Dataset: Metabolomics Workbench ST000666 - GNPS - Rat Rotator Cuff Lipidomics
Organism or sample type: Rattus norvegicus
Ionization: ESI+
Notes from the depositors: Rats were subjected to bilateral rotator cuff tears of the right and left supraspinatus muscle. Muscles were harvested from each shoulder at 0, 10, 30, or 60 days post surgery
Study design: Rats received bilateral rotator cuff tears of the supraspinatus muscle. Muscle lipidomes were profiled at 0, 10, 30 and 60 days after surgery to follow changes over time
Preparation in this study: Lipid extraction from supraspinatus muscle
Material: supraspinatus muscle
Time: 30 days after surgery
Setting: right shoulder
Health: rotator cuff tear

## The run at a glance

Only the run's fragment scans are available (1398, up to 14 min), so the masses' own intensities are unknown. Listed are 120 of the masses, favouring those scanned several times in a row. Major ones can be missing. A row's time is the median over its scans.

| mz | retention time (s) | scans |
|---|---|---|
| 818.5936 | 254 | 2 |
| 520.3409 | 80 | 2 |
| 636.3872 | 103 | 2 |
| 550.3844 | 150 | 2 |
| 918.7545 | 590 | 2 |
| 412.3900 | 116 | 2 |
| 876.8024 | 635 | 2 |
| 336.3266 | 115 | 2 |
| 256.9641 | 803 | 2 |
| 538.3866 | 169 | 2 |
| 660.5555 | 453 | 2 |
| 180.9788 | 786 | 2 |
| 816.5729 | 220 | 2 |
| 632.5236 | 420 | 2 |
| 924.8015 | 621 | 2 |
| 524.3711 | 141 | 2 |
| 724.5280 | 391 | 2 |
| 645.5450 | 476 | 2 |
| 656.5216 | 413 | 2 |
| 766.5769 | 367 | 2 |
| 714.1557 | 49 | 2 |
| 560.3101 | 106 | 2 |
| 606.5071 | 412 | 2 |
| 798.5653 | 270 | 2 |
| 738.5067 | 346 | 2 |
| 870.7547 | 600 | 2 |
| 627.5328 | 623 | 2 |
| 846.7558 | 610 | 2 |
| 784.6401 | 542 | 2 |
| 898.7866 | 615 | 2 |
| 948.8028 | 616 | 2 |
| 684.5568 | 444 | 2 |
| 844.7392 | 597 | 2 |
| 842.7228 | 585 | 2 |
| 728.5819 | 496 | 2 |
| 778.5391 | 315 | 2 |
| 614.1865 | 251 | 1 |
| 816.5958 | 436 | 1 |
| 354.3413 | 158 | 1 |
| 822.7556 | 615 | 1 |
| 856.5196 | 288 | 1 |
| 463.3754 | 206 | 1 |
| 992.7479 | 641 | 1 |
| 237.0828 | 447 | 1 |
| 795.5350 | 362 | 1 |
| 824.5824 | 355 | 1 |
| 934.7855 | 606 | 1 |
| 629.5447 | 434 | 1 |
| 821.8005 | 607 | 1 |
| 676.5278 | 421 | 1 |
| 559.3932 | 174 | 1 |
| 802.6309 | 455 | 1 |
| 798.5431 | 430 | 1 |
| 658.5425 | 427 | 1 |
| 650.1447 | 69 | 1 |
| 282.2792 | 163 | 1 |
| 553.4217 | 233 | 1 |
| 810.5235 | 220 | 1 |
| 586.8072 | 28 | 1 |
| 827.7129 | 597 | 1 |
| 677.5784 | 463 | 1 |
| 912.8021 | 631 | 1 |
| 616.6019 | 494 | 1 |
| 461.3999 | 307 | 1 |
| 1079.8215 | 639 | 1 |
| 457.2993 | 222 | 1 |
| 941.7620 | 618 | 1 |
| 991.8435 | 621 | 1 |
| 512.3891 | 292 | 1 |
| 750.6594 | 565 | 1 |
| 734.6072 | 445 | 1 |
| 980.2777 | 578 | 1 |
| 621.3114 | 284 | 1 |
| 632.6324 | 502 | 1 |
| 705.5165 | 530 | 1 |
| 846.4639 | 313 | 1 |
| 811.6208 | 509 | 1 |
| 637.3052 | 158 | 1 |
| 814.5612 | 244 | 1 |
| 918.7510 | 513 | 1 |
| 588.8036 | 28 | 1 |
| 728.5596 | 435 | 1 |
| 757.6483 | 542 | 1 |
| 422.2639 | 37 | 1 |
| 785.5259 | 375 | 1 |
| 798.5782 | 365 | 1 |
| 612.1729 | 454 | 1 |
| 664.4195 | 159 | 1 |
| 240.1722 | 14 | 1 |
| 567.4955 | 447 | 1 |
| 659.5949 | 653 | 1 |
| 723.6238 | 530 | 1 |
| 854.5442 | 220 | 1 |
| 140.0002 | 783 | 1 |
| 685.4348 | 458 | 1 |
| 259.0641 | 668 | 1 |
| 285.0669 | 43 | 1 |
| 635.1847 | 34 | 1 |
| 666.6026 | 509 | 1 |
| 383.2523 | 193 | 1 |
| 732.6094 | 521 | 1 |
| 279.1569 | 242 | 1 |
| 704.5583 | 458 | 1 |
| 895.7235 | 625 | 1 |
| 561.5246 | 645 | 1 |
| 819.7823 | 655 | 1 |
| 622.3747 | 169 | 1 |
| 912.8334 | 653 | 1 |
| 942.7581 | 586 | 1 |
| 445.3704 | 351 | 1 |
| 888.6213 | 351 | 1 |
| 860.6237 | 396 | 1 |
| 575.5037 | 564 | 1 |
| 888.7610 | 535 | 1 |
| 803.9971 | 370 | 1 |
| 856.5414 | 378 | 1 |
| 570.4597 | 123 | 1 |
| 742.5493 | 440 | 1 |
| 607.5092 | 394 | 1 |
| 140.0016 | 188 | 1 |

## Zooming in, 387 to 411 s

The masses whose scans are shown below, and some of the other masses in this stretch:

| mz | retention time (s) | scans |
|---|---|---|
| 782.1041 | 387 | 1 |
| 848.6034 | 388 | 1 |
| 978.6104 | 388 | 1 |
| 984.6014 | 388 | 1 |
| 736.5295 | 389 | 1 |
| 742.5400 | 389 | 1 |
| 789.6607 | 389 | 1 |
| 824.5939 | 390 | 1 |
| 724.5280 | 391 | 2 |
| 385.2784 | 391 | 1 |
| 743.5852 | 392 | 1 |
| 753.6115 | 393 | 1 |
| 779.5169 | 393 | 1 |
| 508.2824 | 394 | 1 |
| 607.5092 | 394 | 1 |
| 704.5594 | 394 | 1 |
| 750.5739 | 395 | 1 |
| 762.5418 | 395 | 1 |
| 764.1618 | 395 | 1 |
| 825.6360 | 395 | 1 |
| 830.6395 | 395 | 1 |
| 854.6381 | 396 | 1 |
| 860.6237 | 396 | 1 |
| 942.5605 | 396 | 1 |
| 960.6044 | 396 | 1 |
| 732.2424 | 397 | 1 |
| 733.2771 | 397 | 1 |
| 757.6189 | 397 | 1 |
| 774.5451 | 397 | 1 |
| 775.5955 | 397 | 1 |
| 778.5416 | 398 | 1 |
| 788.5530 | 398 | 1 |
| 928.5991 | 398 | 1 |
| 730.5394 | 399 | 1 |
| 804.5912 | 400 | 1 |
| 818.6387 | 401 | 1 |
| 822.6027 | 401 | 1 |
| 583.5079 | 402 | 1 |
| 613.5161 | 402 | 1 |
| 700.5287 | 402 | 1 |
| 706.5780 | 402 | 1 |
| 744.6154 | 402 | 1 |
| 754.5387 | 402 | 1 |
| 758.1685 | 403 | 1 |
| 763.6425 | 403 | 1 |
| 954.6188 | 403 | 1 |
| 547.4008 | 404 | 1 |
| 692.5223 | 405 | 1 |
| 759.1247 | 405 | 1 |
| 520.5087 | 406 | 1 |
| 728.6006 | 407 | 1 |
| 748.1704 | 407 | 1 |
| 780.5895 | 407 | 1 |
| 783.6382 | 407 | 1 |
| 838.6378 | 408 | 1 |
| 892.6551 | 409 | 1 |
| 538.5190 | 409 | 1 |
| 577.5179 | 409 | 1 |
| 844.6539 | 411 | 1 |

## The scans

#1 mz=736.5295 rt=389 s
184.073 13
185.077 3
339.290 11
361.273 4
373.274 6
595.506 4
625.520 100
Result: Best ion formula, uncertain: C42H75NO7P+. Estimated probability 0.61.
Fragment ions: 184.073 = C5H15NO4P+; 339.290 = C21H39O3+; 361.273 = C23H37O3+; 373.274 = C24H37O3+; 625.520 = C41H69O4+

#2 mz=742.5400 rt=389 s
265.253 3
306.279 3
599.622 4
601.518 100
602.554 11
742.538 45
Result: [M+H]+ of PE 36:3, C41H76NO8P (rule-based lipid annotation).
Fragment ions: 601.518 = C39H69O4+; 602.554 = C39H72NO3+; 742.538 = C41H77NO8P+ precursor

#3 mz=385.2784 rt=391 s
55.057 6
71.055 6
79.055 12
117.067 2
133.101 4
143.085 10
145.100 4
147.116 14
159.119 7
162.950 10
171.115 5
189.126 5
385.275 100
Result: Low-mass fragments fit 143.085 C11H11+, 133.101 C10H13+. No formula scored well. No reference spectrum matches.

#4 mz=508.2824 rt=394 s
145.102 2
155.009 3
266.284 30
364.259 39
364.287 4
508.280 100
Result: Best ion formula, uncertain: C27H43NO6P+. This scan alone may not settle the call.

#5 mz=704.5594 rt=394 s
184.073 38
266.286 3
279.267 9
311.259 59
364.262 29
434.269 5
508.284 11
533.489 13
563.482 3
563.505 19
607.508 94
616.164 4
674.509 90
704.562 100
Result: [M+H]+ of PE O-34:1, C39H78NO7P. Estimated probability 0.91.
Fragment ions: 184.073 = C5H15NO4P+; 311.259 = C19H35O3+; 364.262 = C18H39NO4P+; 434.269 = C21H41NO6P+; 563.505 = C36H67O4+; 607.508 = C34H72O6P+ loss of C5H7NO; 674.509 = C37H73NO7P+ loss of C2H6; 704.562 = C39H79NO7P+ precursor

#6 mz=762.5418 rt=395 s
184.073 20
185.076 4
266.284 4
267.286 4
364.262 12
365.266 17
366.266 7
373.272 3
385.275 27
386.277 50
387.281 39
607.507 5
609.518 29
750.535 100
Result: Best ion formula, uncertain: C44H77NO7P+. This scan alone may not settle the call.

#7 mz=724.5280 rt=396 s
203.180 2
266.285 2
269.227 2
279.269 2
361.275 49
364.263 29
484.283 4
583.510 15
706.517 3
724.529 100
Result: Tentatively the lipid PE O-36:5 (C41H74NO7P, [M+H]+). Estimated probability 0.59.
Fragment ions: 203.180 = C15H23+; 266.285 = C18H36N+; 361.275 = C23H37O3+; 484.283 = C25H43NO6P+; 583.510 = C39H67O3+; 706.517 = C41H73NO6P+ loss of H2O; 724.529 = C41H75NO7P+ precursor

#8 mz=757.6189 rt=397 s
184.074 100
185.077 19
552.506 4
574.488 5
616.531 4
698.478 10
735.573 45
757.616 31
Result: [M+H]+ of SM 38:2;O2, C43H85N2O6P. Estimated probability 0.93.
Fragment ions: 184.074 = C5H15NO4P+; 757.616 = C43H86N2O6P+ precursor

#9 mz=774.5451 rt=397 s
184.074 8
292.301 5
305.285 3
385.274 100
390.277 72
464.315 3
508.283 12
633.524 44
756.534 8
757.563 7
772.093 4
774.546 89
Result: Ion formula C45H77NO7P+; adduct and structure open. Estimated probability 1.00. Likely class: Glycerophospholipids.
Fragment ions: 184.074 = C5H15NO4P+; 292.301 = C20H38N+; 390.277 = C20H41NO4P+; 508.283 = C27H43NO6P+; 633.524 = C43H69O3+; 756.534 = C45H75NO6P+ loss of H2O; 774.546 = C45H77NO7P+ precursor

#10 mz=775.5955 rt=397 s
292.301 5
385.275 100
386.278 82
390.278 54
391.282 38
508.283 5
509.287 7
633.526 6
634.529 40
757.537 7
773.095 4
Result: Tentatively the lipid PC 34:2 (C42H80NO8P, [M+NH4]+). This scan alone may not settle the call. Estimated probability 0.52.
Fragment ions: 292.301 = C20H38N+; 385.275 = C25H37O3+

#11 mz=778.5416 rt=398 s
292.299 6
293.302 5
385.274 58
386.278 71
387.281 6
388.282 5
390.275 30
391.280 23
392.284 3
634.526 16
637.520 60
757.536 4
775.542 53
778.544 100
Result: Lipid: PE 39:6 (C44H76NO8P, [M+H]+).
Fragment ions: 292.299 = C20H38N+; 385.274 = C25H37O3+; 390.275 = C20H41NO4P+; 637.520 = C42H69O4+; 778.544 = C44H77NO8P+ precursor

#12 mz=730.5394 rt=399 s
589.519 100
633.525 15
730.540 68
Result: Ion formula C40H77NO8P+; adduct and structure open. Estimated probability 0.93.
Fragment ions: 589.519 = C38H69O4+; 633.525 = C36H74O6P+ loss of C4H3NO2; 730.540 = C40H77NO8P+ precursor

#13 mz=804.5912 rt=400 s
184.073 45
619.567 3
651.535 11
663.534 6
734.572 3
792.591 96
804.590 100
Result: Likely formula C47H84NO8P ([M+H-H2O]+, ion C47H83NO7P+). Estimated probability 0.76. Likely class: Glycerophospholipids. This scan alone may not settle the call.
Fragment ions: 184.073 = C5H15NO4P+; 804.590 = C47H83NO7P+ precursor

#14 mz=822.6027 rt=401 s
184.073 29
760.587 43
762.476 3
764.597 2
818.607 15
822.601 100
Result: Best ion formula, uncertain: C47H85NO8P+.

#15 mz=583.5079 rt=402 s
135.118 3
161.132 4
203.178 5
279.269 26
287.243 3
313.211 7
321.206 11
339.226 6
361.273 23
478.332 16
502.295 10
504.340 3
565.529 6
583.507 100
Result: Low-mass fragments fit 161.132 C12H17+, 135.118 C10H15+. No formula scored well. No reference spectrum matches.

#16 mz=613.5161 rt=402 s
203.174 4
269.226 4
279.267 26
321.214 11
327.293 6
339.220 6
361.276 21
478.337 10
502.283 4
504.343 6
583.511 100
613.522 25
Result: Ranked ion formulas (unconfirmed): C40H69O4+, score 0.15. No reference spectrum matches.

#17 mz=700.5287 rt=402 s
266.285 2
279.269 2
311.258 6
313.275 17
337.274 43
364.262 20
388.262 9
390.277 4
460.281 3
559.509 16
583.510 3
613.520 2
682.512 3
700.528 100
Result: Ion formula C39H75NO7P+; adduct and structure open. Estimated probability 1.00. Likely class: Glycerophospholipids.
Fragment ions: 279.269 = C19H35O+; 311.258 = C19H35O3+; 313.275 = C19H37O3+; 337.274 = C21H37O3+; 364.262 = C18H39NO4P+; 388.262 = C20H39NO4P+; 390.277 = C20H41NO4P+; 460.281 = C23H43NO6P+; 559.509 = C37H67O3+; 700.528 = C39H75NO7P+ precursor

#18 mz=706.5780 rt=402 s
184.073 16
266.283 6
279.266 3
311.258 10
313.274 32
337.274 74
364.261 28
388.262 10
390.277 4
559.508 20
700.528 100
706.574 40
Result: Best ion formula, uncertain: C39H81NO7P+. Estimated probability 0.78. Likely class: Glycerophospholipids.
Fragment ions: 184.073 = C5H15NO4P+; 266.283 = C18H36N+; 311.258 = C19H35O3+; 313.274 = C19H37O3+; 337.274 = C21H37O3+; 364.261 = C18H39NO4P+; 559.508 = C37H67O3+; 706.574 = C39H81NO7P+ precursor

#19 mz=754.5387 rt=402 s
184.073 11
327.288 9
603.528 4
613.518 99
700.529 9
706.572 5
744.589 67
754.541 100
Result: Ion formula C42H77NO8P+; adduct and structure open. This scan alone may not settle the call. Estimated probability 0.94.
Fragment ions: 184.073 = C5H15NO4P+; 327.288 = C20H39O3+; 613.518 = C40H69O4+; 700.529 = C39H75NO7P+ loss of C3H2O; 754.541 = C42H77NO8P+ precursor

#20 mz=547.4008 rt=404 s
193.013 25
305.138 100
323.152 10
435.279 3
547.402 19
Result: Likely formula C33H54O6 ([M+H]+, ion C33H55O6+). Estimated probability 0.97. Likely class: Benzene and substituted derivatives.
Fragment ions: 193.013 = C9H5O5+; 305.138 = C17H21O5+; 547.402 = C33H55O6+ precursor

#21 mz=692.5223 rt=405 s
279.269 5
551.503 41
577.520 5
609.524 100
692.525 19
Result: Lipid: PE 32:0 (C37H74NO8P, [M+H]+). Sum composition; the individual chains are not resolved.
Fragment ions: 279.269 = C19H35O+; 551.503 = C35H67O4+; 609.524 = C34H74O6P+ loss of C3HNO2; 692.525 = C37H75NO8P+ precursor

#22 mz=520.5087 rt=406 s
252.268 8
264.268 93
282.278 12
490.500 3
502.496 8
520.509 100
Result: Ion formula C34H66NO2+; adduct and structure open. Estimated probability 1.00. Likely class: Sphingolipids.
Fragment ions: 252.268 = C17H34N+; 264.268 = C18H34N+; 282.278 = C18H36NO+; 502.496 = C34H64NO+ loss of H2O; 520.509 = C34H66NO2+ precursor

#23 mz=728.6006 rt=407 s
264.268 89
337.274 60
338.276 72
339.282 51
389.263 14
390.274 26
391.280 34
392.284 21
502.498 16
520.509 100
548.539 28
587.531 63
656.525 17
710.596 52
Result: Lipid: HexCer 18:1;O2/18:0 (C42H81NO8, [M+H]+).
Fragment ions: 264.268 = C18H34N+; 337.274 = C21H37O3+; 502.498 = C34H64NO+; 520.509 = C34H66NO2+; 548.539 = C36H70NO2+; 710.596 = C42H80NO7+ loss of H2O

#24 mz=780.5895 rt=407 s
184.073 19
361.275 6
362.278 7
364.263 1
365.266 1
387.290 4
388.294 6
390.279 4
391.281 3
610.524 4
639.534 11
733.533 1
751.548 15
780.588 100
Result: Ion formula C45H83NO7P+; adduct and structure open. Estimated probability 0.91.
Fragment ions: 184.073 = C5H15NO4P+; 361.275 = C23H37O3+; 387.290 = C25H39O3+; 751.548 = C43H78NO7P+•; 780.588 = C45H83NO7P+ precursor

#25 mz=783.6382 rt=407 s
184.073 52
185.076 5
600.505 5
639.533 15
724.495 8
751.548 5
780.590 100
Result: SM 40:3;O2, C45H87N2O6P, [M+H]+; sphingomyelin by its class-specific fragments.
Fragment ions: 184.073 = C5H15NO4P+

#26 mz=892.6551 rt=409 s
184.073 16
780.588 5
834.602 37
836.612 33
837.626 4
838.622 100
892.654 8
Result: Tentatively the lipid SHexCer 42:0;O3 (C48H95NO12S, [M+H-H2O]+). Estimated probability 0.56.
Fragment ions: 838.622 = C48H88NO8S+ loss of 3 H2O; 892.654 = C48H94NO11S+ precursor

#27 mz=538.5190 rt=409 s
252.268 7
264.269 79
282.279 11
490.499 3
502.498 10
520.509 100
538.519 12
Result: ceramide; Cer 18:1;O2/16:0; C34H67NO3; [M+H]+. Double-bond positions are not determined.
Fragment ions: 252.268 = C17H34N+; 264.269 = C18H34N+; 282.279 = C18H36NO+; 502.498 = C34H64NO+ loss of 2 H2O; 520.509 = C34H66NO2+ loss of H2O; 538.519 = C34H68NO3+ precursor

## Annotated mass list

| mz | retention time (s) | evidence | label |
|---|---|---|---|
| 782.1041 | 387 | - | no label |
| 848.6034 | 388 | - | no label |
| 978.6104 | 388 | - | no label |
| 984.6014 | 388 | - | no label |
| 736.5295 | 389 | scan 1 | tentatively C42H75NO7P+ |
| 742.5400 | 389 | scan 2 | PE 36:3, C41H76NO8P [M+H]+ |
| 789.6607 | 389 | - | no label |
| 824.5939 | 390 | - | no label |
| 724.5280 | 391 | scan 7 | tentatively PE O-36:5, C41H74NO7P [M+H]+ |
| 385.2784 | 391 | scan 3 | no label |
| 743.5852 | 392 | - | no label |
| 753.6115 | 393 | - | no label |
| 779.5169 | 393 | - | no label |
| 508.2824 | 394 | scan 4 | tentatively C27H43NO6P+ |
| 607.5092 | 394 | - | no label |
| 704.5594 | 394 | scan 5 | PE O-34:1, C39H78NO7P [M+H]+ |
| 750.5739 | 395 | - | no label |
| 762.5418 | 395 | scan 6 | tentatively C44H77NO7P+ |
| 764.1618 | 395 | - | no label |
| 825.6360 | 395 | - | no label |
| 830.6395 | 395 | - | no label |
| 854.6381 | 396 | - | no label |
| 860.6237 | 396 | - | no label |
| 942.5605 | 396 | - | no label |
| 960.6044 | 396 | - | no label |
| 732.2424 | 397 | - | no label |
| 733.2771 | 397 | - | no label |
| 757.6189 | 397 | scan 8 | SM 38:2;O2, C43H85N2O6P [M+H]+ |
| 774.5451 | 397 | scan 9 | C45H77NO7P+ |
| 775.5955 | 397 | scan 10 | tentatively PC 34:2, C42H80NO8P [M+NH4]+ |
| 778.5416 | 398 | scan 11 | PE 39:6, C44H76NO8P [M+H]+ |
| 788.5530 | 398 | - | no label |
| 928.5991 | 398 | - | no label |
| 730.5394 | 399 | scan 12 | C40H77NO8P+ |
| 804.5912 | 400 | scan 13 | probably C47H84NO8P [M+H-H2O]+ |
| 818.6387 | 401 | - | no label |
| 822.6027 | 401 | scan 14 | tentatively C47H85NO8P+ |
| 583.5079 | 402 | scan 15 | no label |
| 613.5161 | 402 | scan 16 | no label |
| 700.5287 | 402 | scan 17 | C39H75NO7P+ |
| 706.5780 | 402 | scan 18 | tentatively C39H81NO7P+ |
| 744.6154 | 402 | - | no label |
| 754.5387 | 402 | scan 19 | probably C42H77NO8P+ |
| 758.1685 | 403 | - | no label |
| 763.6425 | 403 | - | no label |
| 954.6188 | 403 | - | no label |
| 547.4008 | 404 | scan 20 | probably C33H54O6 [M+H]+ |
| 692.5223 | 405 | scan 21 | PE 32:0, C37H74NO8P [M+H]+ |
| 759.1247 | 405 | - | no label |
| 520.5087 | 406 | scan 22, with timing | probably [M+H-H2O]+ of the molecule that gives 538.5190 (Cer 18:1;O2/16:0) |
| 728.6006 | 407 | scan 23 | HexCer 18:1;O2/18:0, C42H81NO8 [M+H]+ |
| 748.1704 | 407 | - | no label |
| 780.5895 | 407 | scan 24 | C45H83NO7P+ |
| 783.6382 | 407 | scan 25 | SM 40:3;O2, C45H87N2O6P [M+H]+ |
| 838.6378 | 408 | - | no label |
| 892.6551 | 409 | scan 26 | tentatively SHexCer 42:0;O3, C48H95NO12S [M+H-H2O]+ |
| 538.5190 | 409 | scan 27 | Cer 18:1;O2/16:0, C34H67NO3 [M+H]+ |
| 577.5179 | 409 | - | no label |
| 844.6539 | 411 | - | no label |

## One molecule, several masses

- At 409 s, 2 masses probably come from one molecule, Cer 18:1;O2/16:0 (C34H67NO3): 538.5190 [M+H]+ and 520.5087 [M+H-H2O]+.